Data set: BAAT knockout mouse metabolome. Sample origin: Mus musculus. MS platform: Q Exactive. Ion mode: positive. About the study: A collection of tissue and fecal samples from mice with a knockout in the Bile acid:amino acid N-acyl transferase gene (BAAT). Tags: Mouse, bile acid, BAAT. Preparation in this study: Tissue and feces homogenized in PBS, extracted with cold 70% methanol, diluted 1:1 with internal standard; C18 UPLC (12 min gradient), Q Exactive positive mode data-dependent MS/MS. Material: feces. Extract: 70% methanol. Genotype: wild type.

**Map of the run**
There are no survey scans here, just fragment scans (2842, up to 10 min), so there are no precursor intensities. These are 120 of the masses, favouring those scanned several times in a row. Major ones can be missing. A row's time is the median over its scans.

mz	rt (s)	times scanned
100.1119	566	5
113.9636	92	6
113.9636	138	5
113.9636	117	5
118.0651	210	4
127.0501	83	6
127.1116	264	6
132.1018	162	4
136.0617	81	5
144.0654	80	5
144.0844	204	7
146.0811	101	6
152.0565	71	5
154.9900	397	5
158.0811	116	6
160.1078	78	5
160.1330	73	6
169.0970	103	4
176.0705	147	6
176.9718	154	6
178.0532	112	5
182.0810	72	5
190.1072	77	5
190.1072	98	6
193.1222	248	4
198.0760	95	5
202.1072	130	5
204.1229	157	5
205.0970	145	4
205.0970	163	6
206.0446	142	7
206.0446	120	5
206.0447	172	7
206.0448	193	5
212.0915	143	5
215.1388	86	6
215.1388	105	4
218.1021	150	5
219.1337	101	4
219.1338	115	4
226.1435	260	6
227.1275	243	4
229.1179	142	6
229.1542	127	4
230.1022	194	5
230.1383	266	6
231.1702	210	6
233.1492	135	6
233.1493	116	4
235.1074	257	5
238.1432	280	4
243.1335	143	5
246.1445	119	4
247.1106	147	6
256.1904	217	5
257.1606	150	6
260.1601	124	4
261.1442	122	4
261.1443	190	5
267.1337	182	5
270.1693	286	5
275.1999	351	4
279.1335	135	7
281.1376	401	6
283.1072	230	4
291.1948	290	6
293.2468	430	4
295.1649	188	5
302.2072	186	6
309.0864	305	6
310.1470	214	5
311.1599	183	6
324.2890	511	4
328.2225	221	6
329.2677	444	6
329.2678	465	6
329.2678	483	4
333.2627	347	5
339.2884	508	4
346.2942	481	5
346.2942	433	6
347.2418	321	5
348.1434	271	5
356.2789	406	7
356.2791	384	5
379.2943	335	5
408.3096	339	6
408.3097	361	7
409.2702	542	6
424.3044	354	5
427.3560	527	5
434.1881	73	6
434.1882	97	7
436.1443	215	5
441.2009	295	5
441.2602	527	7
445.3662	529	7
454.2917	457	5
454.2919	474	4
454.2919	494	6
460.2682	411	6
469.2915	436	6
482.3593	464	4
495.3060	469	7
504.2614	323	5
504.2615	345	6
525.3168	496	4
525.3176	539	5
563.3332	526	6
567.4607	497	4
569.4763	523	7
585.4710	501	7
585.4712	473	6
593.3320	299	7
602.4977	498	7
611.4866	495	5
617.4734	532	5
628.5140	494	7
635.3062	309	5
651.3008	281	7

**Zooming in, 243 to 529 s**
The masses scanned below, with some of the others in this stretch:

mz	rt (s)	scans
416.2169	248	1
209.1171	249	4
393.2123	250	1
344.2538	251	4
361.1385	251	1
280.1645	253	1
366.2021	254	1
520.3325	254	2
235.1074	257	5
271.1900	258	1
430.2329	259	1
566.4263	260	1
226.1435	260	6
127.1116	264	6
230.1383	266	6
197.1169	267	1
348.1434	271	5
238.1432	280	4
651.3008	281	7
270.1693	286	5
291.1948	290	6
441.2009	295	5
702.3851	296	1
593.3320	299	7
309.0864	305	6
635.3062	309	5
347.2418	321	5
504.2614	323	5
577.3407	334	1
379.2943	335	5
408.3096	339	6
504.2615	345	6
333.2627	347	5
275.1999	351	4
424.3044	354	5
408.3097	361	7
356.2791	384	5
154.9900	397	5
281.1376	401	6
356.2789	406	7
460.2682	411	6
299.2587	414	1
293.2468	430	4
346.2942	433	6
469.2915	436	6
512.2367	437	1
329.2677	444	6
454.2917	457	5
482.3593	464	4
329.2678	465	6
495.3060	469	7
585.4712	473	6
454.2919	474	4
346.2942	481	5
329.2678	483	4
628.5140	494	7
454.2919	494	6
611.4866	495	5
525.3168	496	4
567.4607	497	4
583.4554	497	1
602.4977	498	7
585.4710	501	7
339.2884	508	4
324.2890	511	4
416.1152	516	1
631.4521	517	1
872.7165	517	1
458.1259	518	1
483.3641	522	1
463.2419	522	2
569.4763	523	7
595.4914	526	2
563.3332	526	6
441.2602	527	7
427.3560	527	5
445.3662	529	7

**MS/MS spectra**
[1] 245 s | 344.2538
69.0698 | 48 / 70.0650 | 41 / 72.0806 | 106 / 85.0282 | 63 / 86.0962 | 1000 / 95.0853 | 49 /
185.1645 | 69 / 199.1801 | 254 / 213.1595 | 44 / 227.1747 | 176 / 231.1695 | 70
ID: C17H34N3O4+; most likely C17H33N3O4 as [M+H]+. No structure assigned.
Candidates for C17H33N3O4 [M+H]+, with the chance of each: Ile-Ile-Val, CCC(C)C(N)C(=O)NC(C(=O)NC(C(=O)O)C(C)C)C(C)CC: 0.18 | Leu-Ile-Val, CCC(C)C(NC(=O)C(N)CC(C)C)C(=O)NC(C(=O)O)C(C)C: 0.07 | Ile-Leu-Val, CCC(C)C(N)C(=O)NC(CC(C)C)C(=O)NC(C(=O)O)C(C)C: 0.07 | Leu-Leu-Val, CC(C)CC(N)C(=O)NC(CC(C)C)C(=O)NC(C(=O)O)C(C)C: 0.05 | other: 0.63
Assigned peaks: 231.1695 C11H23N2O3+ | 227.1747 C12H23N2O2+ | 213.1595 C11H21N2O2+ | 199.1801 C11H23N2O+ | 185.1645 C10H21N2O+ | 95.0853 C7H11+ | 86.0962 C5H12N+ | 85.0282 C4H5O2+ | 72.0806 C4H10N+ | 70.0650 C4H8N+ | 69.0698 C5H9+

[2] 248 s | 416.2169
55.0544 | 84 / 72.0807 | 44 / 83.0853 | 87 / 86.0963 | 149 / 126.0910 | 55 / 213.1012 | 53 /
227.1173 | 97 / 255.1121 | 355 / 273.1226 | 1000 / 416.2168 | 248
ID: Tentative composition C22H30N3O5+. This ion alone may not settle the call.
Assigned peaks: 416.2168 C22H30N3O5+ precursor | 273.1226 C15H17N2O3+ | 255.1121 C15H15N2O2+ | 227.1173 C14H15N2O+ | 213.1012 C13H13N2O+ | 126.0910 C7H12NO+ | 86.0963 C5H12N+ | 83.0853 C6H11+ | 72.0807 C4H10N+ | 55.0544 C4H7+

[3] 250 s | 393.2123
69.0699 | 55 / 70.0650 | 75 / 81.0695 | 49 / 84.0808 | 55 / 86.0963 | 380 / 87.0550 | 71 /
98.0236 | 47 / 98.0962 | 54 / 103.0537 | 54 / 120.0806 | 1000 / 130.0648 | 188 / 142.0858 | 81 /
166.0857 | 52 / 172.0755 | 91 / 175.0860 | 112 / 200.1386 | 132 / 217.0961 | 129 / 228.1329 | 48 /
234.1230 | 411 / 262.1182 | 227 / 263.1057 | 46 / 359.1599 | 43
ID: Tentatively Asn-Phe-Leu, CC(C)CC(NC(=O)C(Cc1ccccc1)NC(=O)C(N)CC(N)=O)C(=O)O or a related isomer (C19H28N4O5, [M+H]+).
Candidates for C19H28N4O5 [M+H]+, with the chance of each: Asn-Phe-Leu, CC(C)CC(NC(=O)C(Cc1ccccc1)NC(=O)C(N)CC(N)=O)C(=O)O: 0.32 | Asn-Phe-Ile, CCC(C)C(NC(=O)C(Cc1ccccc1)NC(=O)C(N)CC(N)=O)C(=O)O: 0.09 | other: 0.59
Assigned peaks: 262.1182 C13H16N3O3+ | 234.1230 C12H16N3O2+ | 228.1329 C10H18N3O3+ | 217.0961 C12H13N2O2+ | 200.1386 C9H18N3O2+ | 175.0860 C10H11N2O+ | 172.0755 C11H10NO+ | 166.0857 C9H12NO2+ | 142.0858 C7H12NO2+ | 130.0648 C9H8N+ | 120.0806 C8H10N+ | 103.0537 C8H7+ | 98.0962 C6H12N+ | 98.0236 C4H4NO2+ | 87.0550 C3H7N2O+ | 86.0963 C5H12N+ | 84.0808 C5H10N+ | 81.0695 C6H9+ | 70.0650 C4H8N+ | 69.0699 C5H9+

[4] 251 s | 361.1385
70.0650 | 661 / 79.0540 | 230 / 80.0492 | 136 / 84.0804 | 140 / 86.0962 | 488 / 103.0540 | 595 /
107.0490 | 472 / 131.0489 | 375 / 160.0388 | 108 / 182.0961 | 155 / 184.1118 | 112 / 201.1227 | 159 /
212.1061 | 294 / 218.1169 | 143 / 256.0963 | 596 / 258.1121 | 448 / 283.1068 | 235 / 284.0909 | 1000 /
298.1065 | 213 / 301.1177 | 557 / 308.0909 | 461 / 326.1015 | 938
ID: Tentative composition C18H21N2O6+. A better scan would help confirm this.
Assigned peaks: 326.1015 C18H16NO5+ (H2O + NH3 lost) | 308.0909 C18H14NO4+ (2 H2O + NH3 lost) | 301.1177 C16H17N2O4+ (C2H4O2 lost) | 298.1065 C17H16NO4+ (CH5NO2 lost) | 284.0909 C16H14NO4+ (C2H7NO2 lost) | 283.1068 C16H15N2O3+ (C2H6O3 lost) | 258.1121 C15H16NO3+ | 256.0963 C15H14NO3+ | 218.1169 C13H16NO2+ | 212.1061 C14H14NO+ | 184.1118 C13H14N+ | 182.0961 C13H12N+ | 160.0388 C9H6NO2+ | 131.0489 C9H7O+ | 107.0490 C7H7O+ | 103.0540 C8H7+ | 86.0962 C5H12N+ | 84.0804 C5H10N+ | 80.0492 C5H6N+ | 79.0540 C6H7+ | 70.0650 C4H8N+

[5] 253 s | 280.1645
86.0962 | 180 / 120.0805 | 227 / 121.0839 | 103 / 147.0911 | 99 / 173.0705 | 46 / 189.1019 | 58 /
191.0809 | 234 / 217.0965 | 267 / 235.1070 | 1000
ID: Tentative composition C14H22N3O3+.
Assigned peaks: 235.1070 C12H15N2O3+ (C2H7N lost) | 217.0965 C12H13N2O2+ | 191.0809 C10H11N2O2+ (C4H11NO lost) | 189.1019 C11H13N2O+ (C3H9NO2 lost) | 147.0911 C9H11N2+ | 120.0805 C8H10N+ | 86.0962 C5H12N+

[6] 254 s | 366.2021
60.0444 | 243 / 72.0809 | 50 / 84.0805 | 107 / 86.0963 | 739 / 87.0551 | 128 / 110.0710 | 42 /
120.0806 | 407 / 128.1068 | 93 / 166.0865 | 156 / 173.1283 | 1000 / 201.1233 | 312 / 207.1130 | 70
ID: Tentatively Ser-Leu-Phe, CC(C)CC(NC(=O)C(N)CO)C(=O)NC(Cc1ccccc1)C(=O)O or a related isomer (C18H27N3O5, [M+H]+).
Candidates for C18H27N3O5 [M+H]+, with the chance of each: Ser-Leu-Phe, CC(C)CC(NC(=O)C(N)CO)C(=O)NC(Cc1ccccc1)C(=O)O: 0.26 | Ser-Ile-Phe, CCC(C)C(NC(=O)C(N)CO)C(=O)NC(Cc1ccccc1)C(=O)O: 0.07 | other: 0.67
Assigned peaks: 207.1130 C11H15N2O2+ | 201.1233 C9H17N2O3+ | 173.1283 C8H17N2O2+ | 166.0865 C9H12NO2+ | 128.1068 C7H14NO+ | 120.0806 C8H10N+ | 110.0710 C5H8N3+ | 87.0551 C3H7N2O+ | 86.0963 C5H12N+ | 84.0805 C5H10N+ | 72.0809 C4H10N+ | 60.0444 C2H6NO+

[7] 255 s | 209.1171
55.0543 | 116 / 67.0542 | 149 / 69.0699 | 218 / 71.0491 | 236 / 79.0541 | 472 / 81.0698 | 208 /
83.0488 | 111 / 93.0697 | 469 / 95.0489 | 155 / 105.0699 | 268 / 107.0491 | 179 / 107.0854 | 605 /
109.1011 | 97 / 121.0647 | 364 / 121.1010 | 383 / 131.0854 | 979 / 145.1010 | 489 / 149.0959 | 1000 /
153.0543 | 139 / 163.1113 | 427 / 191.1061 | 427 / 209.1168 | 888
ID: Tentatively 12-hydroxyjasmonic acid, O=C(O)CC1CCC(=O)C1CC=CCCO or a related isomer (C12H18O4, [M+H-H2O]+).
Candidates for C12H18O4 [M+H-H2O]+, with the chance of each: 12-hydroxyjasmonic acid, O=C(O)CC1CCC(=O)C1CC=CCCO: 0.23 | 4'-hydroxyjasmonic acid, CC(O)C=CCC1C(=O)CCC1CC(=O)O: 0.06 | other: 0.71
Assigned peaks: 209.1168 C12H17O3+ precursor | 191.1061 C12H15O2+ (H2O lost) | 163.1113 C11H15O+ (CH2O2 lost) | 153.0543 C8H9O3+ (C4H8 lost) | 149.0959 C10H13O+ (C2H4O2 lost) | 145.1010 C11H13+ (CH2O2 + H2O lost) | 131.0854 C10H11+ (C2H6O3 lost) | 121.1010 C9H13+ (C3H4O3 lost) | 121.0647 C8H9O+ (C4H8O2 lost) | 109.1011 C8H13+ | 107.0854 C8H11+ | 107.0491 C7H7O+ | 105.0699 C8H9+ | 95.0489 C6H7O+ | 93.0697 C7H9+ | 83.0488 C5H7O+ | 81.0698 C6H9+ | 79.0541 C6H7+ | 71.0491 C4H7O+ | 69.0699 C5H9+ | 67.0542 C5H7+ | 55.0543 C4H7+

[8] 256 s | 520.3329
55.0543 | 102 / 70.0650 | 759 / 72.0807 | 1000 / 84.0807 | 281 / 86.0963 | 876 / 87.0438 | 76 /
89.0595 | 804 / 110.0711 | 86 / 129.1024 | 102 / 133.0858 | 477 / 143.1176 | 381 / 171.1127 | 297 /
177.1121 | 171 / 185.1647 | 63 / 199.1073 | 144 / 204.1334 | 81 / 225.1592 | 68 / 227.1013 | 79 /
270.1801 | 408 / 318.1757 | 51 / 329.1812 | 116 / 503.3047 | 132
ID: Composition C22H50NO12+; not identified further. A better scan would help confirm this.
Assigned peaks: 503.3047 C22H47O12+ (NH3 lost) | 329.1812 C13H29O9+ | 177.1121 C8H17O4+ | 133.0858 C6H13O3+ | 89.0595 C4H9O2+ | 87.0438 C4H7O2+ | 55.0543 C4H7+

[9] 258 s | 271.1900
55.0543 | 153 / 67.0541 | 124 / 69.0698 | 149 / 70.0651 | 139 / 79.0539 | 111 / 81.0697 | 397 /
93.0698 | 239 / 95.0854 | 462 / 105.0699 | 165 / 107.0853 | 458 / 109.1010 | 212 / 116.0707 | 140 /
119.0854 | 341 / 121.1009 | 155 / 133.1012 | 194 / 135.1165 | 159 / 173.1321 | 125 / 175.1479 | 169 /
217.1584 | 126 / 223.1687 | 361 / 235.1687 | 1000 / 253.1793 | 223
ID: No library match. No formula scored well. Neutral losses: H2O to 253.1793, 2 H2O to 235.1687, 3 H2O to 217.1584. Low-mass fragments fit 135.1165 C10H15+, 121.1009 C9H13+, 109.1010 C8H13+, 107.0853 C8H11+, 95.0854 C7H11+, 93.0698 C7H9+, 81.0697 C6H9+, 79.0539 C6H7+, 70.0651 C4H8N+, 69.0698 C5H9+, 67.0541 C5H7+, 55.0543 C4H7+.

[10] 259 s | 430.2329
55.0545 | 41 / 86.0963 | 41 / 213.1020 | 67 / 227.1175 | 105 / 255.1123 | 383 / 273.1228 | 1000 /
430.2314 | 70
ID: C23H32N3O5+; most likely C23H31N3O5 as [M+H]+. No structure assigned.
Assigned peaks: 430.2314 C23H32N3O5+ precursor | 273.1228 C15H17N2O3+ | 255.1123 C15H15N2O2+ | 227.1175 C14H15N2O+ | 213.1020 C13H13N2O+ | 86.0963 C5H12N+ | 55.0545 C4H7+

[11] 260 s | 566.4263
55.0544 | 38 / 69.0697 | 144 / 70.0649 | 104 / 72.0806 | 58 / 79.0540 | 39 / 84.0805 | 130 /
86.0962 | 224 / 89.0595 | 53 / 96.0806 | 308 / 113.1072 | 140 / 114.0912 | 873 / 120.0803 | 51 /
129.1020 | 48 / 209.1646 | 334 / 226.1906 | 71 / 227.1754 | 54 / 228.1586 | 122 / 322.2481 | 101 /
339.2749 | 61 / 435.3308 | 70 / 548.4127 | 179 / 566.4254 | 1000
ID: Tentative composition C30H56N5O5+.
Candidates for C30H55N5O5 [M+H]+, with the chance of each: O=C1CCCCCNC(=O)CCCCCNC(=O)CCCCCNC(=O)CCCCCNC(=O)CCCCCN1: 0.48 | other: 0.52
Assigned peaks: 566.4254 C30H56N5O5+ precursor | 435.3308 C24H43N4O3+ | 339.2749 C18H35N4O2+ | 322.2481 C18H32N3O2+ | 228.1586 C12H22NO3+ | 227.1754 C12H23N2O2+ | 226.1906 C12H24N3O+ | 209.1646 C12H21N2O+ | 129.1020 C6H13N2O+ | 120.0803 C8H10N+ | 114.0912 C6H12NO+ | 113.1072 C6H13N2+ | 96.0806 C6H10N+ | 86.0962 C5H12N+ | 84.0805 C5H10N+ | 79.0540 C6H7+ | 72.0806 C4H10N+ | 70.0649 C4H8N+ | 69.0697 C5H9+ | 55.0544 C4H7+

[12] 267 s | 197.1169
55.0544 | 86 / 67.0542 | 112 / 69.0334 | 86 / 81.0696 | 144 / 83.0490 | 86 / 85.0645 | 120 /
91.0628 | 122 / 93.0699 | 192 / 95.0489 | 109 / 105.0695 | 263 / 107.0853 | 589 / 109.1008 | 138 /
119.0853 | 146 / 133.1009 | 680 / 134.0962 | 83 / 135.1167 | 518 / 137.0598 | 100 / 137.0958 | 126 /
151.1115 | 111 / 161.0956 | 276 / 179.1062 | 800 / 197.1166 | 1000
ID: Likely Loliolide, CC1(C)CC(O)CC2(C)OC(=O)C=C12 (C11H16O3, [M+H]+). Class: Benzofurans.
Candidates for C11H16O3 [M+H]+, with the chance of each: Loliolide, CC1(C)CC(O)CC2(C)OC(=O)C=C12: 0.82 | other: 0.18
Assigned peaks: 197.1166 C11H17O3+ precursor | 179.1062 C11H15O2+ (H2O lost) | 161.0956 C11H13O+ (2 H2O lost) | 151.1115 C10H15O+ (CH2O2 lost) | 137.0958 C9H13O+ (C2H4O2 lost) | 137.0598 C8H9O2+ (C3H8O lost) | 135.1167 C10H15+ (CH2O3 lost) | 133.1009 C10H13+ (CH2O2 + H2O lost) | 119.0853 C9H11+ (C2H6O3 lost) | 109.1008 C8H13+ (C3H4O3 lost) | 107.0853 C8H11+ (C3H6O3 lost) | 105.0695 C8H9+ (C3H8O3 lost) | 95.0489 C6H7O+ | 93.0699 C7H9+ | 85.0645 C5H9O+ | 83.0490 C5H7O+ | 81.0696 C6H9+ | 69.0334 C4H5O+ | 67.0542 C5H7+ | 55.0544 C4H7+

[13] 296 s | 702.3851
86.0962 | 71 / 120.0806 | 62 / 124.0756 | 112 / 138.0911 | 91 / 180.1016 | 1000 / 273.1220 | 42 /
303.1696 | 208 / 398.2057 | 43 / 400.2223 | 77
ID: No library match. No formula scored well. Low-mass fragments fit 138.0911 C8H12NO+, 124.0756 C7H10NO+, 120.0806 C8H10N+, 86.0962 C5H12N+.

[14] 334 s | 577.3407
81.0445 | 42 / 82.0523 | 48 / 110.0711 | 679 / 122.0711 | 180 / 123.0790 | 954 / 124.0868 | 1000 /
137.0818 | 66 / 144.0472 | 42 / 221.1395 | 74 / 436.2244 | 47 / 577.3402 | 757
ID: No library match. No formula scored well. Low-mass fragments fit 137.0818 C6H9N4+, 124.0868 C6H10N3+, 122.0711 C6H8N3+, 110.0711 C5H8N3+.

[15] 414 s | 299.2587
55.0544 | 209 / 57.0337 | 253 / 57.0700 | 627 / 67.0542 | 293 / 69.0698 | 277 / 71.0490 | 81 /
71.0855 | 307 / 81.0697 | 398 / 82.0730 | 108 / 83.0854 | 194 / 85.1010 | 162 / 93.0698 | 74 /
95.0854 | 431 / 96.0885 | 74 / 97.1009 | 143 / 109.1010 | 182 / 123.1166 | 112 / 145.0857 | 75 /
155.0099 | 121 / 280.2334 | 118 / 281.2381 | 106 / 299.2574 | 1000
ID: Tentatively the lipid MG 15:0 (C18H36O4, [M+H-H2O]+).
Assigned peaks: 299.2574 C18H35O3+ precursor | 145.0857 C7H13O3+ | 123.1166 C9H15+ | 109.1010 C8H13+ | 97.1009 C7H13+ | 95.0854 C7H11+ | 93.0698 C7H9+ | 85.1010 C6H13+ | 83.0854 C6H11+ | 81.0697 C6H9+ | 71.0855 C5H11+ | 71.0490 C4H7O+ | 69.0698 C5H9+ | 67.0542 C5H7+ | 57.0700 C4H9+ | 57.0337 C3H5O+ | 55.0544 C4H7+

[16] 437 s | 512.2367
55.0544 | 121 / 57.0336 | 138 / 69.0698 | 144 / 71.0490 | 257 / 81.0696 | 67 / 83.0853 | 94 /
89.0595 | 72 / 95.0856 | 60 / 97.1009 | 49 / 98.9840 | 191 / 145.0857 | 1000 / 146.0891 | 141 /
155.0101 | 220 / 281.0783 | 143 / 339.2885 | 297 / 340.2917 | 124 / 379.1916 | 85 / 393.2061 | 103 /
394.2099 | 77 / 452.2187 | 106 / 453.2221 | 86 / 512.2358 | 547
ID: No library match. No formula scored well. Low-mass fragments fit 145.0857 C7H13O3+, 95.0856 C7H11+, 89.0595 C4H9O2+, 83.0853 C6H11+, 81.0696 C6H9+, 71.0490 C4H7O+, 69.0698 C5H9+, 57.0336 C3H5O+, 55.0544 C4H7+.

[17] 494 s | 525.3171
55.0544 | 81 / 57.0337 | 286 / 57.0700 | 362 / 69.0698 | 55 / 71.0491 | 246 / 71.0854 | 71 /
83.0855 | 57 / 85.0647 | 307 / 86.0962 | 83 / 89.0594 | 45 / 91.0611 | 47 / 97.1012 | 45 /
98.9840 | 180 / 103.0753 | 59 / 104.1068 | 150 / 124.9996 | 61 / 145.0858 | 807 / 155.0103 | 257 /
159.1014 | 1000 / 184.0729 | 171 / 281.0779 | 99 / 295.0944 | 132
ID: Tentative composition C25H50O9P+.
Assigned peaks: 295.0944 C11H20O7P+ | 281.0779 C10H18O7P+ | 159.1014 C8H15O3+ | 155.0103 C3H8O5P+ | 145.0858 C7H13O3+ | 124.9996 C2H6O4P+ | 103.0753 C5H11O2+ | 98.9840 H4O4P+ | 97.1012 C7H13+ | 89.0594 C4H9O2+ | 85.0647 C5H9O+ | 83.0855 C6H11+ | 71.0854 C5H11+ | 71.0491 C4H7O+ | 69.0698 C5H9+ | 57.0700 C4H9+ | 57.0337 C3H5O+ | 55.0544 C4H7+

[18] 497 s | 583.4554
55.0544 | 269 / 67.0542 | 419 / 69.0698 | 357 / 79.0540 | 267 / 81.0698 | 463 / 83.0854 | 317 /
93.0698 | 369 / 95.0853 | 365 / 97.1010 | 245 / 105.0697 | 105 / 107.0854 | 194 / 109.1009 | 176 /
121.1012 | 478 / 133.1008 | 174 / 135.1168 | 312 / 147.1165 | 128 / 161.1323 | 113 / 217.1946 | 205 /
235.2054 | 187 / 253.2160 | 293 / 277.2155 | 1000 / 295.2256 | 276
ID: Tentative composition C34H63O7+. This ion alone may not settle the call.
Assigned peaks: 295.2256 C18H31O3+ | 277.2155 C18H29O2+ | 253.2160 C16H29O2+ | 235.2054 C16H27O+ | 217.1946 C16H25+ | 161.1323 C12H17+ | 147.1165 C11H15+ | 135.1168 C10H15+ | 133.1008 C10H13+ | 121.1012 C9H13+ | 109.1009 C8H13+ | 107.0854 C8H11+ | 105.0697 C8H9+ | 97.1010 C7H13+ | 95.0853 C7H11+ | 93.0698 C7H9+ | 83.0854 C6H11+ | 81.0698 C6H9+ | 79.0540 C6H7+ | 69.0698 C5H9+ | 67.0542 C5H7+ | 55.0544 C4H7+

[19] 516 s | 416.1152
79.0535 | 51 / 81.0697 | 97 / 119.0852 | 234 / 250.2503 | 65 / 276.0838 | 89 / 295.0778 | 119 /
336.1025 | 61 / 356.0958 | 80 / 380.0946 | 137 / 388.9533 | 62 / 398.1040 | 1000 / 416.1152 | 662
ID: C15H23NNaO11+; most likely C15H23NO11 as [M+Na]+. No structure assigned. This ion alone may not settle the call.
Assigned peaks: 416.1152 C15H23NNaO11+ precursor | 398.1040 C15H21NNaO10+ (H2O lost) | 356.0958 C13H19NNaO9+ (C2H4O2 lost) | 295.0778 C12H16NaO7+ | 276.0838 C12H15NNaO5+ | 119.0852 C9H11+ | 81.0697 C6H9+ | 79.0535 C6H7+

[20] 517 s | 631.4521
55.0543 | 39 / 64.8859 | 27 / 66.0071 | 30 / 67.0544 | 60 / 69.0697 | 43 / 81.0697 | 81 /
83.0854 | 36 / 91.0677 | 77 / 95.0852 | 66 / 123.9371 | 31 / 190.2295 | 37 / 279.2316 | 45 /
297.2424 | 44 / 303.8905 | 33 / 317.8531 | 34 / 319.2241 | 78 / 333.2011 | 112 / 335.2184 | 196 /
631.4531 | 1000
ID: Tentative composition C36H64NaO7+.
Assigned peaks: 631.4531 C36H64NaO7+ precursor | 335.2184 C18H32NaO4+ | 319.2241 C18H32NaO3+ | 297.2424 C18H33O3+ | 279.2316 C18H31O2+ | 95.0852 C7H11+ | 83.0854 C6H11+ | 81.0697 C6H9+ | 69.0697 C5H9+ | 67.0544 C5H7+ | 55.0543 C4H7+

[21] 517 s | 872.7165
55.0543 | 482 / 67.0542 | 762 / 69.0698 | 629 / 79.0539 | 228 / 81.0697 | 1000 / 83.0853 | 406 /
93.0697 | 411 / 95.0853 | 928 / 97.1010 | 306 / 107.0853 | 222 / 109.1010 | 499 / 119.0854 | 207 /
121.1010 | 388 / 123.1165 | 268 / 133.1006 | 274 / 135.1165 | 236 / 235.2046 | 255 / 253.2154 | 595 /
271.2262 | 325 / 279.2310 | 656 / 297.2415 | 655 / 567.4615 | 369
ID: Tentative composition C50H98NO10+.
Assigned peaks: 567.4615 C34H63O6+ | 297.2415 C18H33O3+ | 279.2310 C18H31O2+ | 271.2262 C16H31O3+ | 253.2154 C16H29O2+ | 235.2046 C16H27O+ | 135.1165 C10H15+ | 133.1006 C10H13+ | 123.1165 C9H15+ | 121.1010 C9H13+ | 119.0854 C9H11+ | 109.1010 C8H13+ | 107.0853 C8H11+ | 97.1010 C7H13+ | 95.0853 C7H11+ | 93.0697 C7H9+ | 83.0853 C6H11+ | 81.0697 C6H9+ | 79.0539 C6H7+ | 69.0698 C5H9+ | 67.0542 C5H7+ | 55.0543 C4H7+

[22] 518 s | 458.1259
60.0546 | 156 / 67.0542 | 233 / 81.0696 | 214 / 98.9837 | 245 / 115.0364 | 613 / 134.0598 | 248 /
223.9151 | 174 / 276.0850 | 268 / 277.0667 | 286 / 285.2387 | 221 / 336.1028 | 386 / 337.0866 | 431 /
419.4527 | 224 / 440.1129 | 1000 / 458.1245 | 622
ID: C17H25NNaO12+; most likely C17H25NO12 as [M+Na]+. No structure assigned. This ion alone may not settle the call.
Assigned peaks: 458.1245 C17H25NNaO12+ precursor | 277.0667 C12H14NaO6+ | 134.0598 C8H8NO+ | 115.0364 C3H8NaO3+ | 81.0696 C6H9+ | 67.0542 C5H7+

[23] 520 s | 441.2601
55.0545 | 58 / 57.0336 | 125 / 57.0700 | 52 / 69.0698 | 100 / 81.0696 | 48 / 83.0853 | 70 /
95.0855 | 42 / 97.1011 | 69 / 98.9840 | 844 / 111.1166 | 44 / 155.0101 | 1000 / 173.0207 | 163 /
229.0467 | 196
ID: Tentatively the lipid LPG O-14:1 (C20H41O8P, [M+H]+).
Assigned peaks: 229.0467 C6H14O7P+ | 173.0207 C3H10O6P+ | 155.0101 C3H8O5P+ | 111.1166 C8H15+ | 98.9840 H4O4P+ | 97.1011 C7H13+ | 95.0855 C7H11+ | 83.0853 C6H11+ | 81.0696 C6H9+ | 69.0698 C5H9+ | 57.0700 C4H9+ | 57.0336 C3H5O+ | 55.0545 C4H7+

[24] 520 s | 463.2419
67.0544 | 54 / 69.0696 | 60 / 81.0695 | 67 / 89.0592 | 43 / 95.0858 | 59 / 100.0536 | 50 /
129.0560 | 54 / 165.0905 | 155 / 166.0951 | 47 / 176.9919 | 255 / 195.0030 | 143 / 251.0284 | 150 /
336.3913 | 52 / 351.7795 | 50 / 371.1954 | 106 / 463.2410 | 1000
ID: Elutes with scan 23, and the two masses fit one molecule, C20H41O8P, as [M+H]+ there and [M+Na]+ here. Probably LPG O-14:1, C20H41O8P, as [M+Na]+.
Assigned peaks: 463.2410 C20H41NaO8P+ precursor | 371.1954 C17H33NaO5P+ (C3H8O3 lost) | 251.0284 C6H13NaO7P+ | 195.0030 C3H9NaO6P+ | 176.9919 C3H7NaO5P+ | 165.0905 C10H13O2+ | 95.0858 C7H11+ | 89.0592 C4H9O2+ | 81.0695 C6H9+ | 69.0696 C5H9+ | 67.0544 C5H7+

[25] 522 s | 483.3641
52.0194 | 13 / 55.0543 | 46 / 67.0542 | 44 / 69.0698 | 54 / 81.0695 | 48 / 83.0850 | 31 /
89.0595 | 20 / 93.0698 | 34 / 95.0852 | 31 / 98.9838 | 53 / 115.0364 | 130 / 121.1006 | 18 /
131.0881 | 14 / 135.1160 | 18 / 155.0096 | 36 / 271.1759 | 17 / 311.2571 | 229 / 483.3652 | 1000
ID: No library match. Ranked ion formulas (unconfirmed): C26H52NaO6+ 0.18. Low-mass fragments fit 135.1160 C10H15+, 121.1006 C9H13+, 95.0852 C7H11+, 93.0698 C7H9+, 89.0595 C4H9O2+, 83.0850 C6H11+, 81.0695 C6H9+, 69.0698 C5H9+, 67.0542 C5H7+, 55.0543 C4H7+.

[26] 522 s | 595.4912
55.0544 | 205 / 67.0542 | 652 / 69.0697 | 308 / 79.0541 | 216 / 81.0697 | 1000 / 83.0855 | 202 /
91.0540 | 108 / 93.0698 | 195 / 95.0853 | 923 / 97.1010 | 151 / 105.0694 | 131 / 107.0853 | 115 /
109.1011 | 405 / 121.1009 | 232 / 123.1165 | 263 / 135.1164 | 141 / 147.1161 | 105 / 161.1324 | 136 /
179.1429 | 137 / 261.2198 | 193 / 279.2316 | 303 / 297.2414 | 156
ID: Tentative composition C36H67O6+.
Assigned peaks: 297.2414 C18H33O3+ | 279.2316 C18H31O2+ | 261.2198 C18H29O+ | 179.1429 C12H19O+ | 161.1324 C12H17+ | 147.1161 C11H15+ | 135.1164 C10H15+ | 123.1165 C9H15+ | 121.1009 C9H13+ | 109.1011 C8H13+ | 107.0853 C8H11+ | 105.0694 C8H9+ | 97.1010 C7H13+ | 95.0853 C7H11+ | 93.0698 C7H9+ | 91.0540 C7H7+ | 83.0855 C6H11+ | 81.0697 C6H9+ | 79.0541 C6H7+ | 69.0697 C5H9+ | 67.0542 C5H7+ | 55.0544 C4H7+

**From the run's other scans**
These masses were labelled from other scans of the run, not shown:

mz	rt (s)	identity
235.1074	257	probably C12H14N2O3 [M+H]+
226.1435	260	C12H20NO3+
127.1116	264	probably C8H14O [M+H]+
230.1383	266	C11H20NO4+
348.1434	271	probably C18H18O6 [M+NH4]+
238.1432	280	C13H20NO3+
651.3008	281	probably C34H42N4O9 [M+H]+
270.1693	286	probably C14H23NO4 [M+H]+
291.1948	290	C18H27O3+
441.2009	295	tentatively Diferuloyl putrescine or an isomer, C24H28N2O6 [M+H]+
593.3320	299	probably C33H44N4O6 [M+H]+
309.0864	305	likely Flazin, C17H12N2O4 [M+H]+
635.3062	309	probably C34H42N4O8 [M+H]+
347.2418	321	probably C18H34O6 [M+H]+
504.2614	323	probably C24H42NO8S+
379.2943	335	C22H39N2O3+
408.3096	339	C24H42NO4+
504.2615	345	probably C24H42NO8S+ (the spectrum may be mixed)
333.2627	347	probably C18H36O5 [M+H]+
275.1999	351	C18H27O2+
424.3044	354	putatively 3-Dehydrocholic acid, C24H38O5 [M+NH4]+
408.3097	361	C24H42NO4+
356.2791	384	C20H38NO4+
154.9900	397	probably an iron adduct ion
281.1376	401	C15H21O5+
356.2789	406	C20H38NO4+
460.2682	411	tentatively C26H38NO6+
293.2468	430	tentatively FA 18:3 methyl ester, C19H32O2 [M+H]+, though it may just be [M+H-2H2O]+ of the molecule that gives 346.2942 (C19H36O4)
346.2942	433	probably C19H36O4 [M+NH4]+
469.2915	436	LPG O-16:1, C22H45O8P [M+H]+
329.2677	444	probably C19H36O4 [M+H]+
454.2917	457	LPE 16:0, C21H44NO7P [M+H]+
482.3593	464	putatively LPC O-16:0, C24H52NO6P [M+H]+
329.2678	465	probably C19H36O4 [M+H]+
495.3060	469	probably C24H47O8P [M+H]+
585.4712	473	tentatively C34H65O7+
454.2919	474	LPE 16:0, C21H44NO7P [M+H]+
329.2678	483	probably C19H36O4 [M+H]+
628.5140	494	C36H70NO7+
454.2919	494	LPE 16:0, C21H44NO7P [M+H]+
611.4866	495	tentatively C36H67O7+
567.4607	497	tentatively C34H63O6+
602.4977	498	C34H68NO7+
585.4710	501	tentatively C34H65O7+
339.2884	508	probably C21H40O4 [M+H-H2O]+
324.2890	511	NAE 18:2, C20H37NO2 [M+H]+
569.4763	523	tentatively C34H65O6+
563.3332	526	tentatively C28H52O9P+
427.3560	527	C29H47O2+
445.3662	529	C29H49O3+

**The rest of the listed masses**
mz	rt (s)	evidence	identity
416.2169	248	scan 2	tentatively C22H30N3O5+
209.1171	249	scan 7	tentatively 12-hydroxyjasmonic acid or an isomer, C12H18O4 [M+H-H2O]+
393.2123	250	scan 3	tentatively Asn-Phe-Leu or an isomer, C19H28N4O5 [M+H]+
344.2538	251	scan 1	probably C17H33N3O4 [M+H]+
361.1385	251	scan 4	tentatively C18H21N2O6+
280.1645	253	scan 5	tentatively C14H22N3O3+
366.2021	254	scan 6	tentatively Ser-Leu-Phe or an isomer, C18H27N3O5 [M+H]+
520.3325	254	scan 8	probably C22H50NO12+
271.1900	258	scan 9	not assigned
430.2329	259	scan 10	probably C23H31N3O5 [M+H]+
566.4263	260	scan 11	tentatively C30H56N5O5+
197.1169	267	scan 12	likely Loliolide, C11H16O3 [M+H]+
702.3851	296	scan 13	not assigned
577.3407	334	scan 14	not assigned
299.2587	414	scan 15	tentatively MG 15:0, C18H36O4 [M+H-H2O]+
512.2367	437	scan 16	not assigned
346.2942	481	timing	probably [M+NH4]+ of the molecule that gives 329.2678 (C19H36O4)
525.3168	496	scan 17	tentatively C25H50O9P+
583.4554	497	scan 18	tentatively C34H63O7+
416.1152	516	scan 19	probably C15H23NO11 [M+Na]+
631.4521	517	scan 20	tentatively C36H64NaO7+
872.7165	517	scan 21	tentatively C50H98NO10+
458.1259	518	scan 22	probably C17H25NO12 [M+Na]+
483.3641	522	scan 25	not assigned
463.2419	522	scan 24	likely LPG O-14:1, C20H41O8P [M+Na]+
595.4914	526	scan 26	tentatively C36H67O6+
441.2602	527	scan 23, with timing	probably [M+H]+ of the molecule that gives 463.2419 (likely LPG O-14:1)

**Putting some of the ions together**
- At 483 s, 2 masses probably come from one molecule, C19H36O4: 329.2678 [M+H]+ and 346.2942 [M+NH4]+.
- At 522 s, 2 masses probably come from one molecule, likely LPG O-14:1 (C20H41O8P): 463.2419 [M+Na]+ and 441.2602 [M+H]+.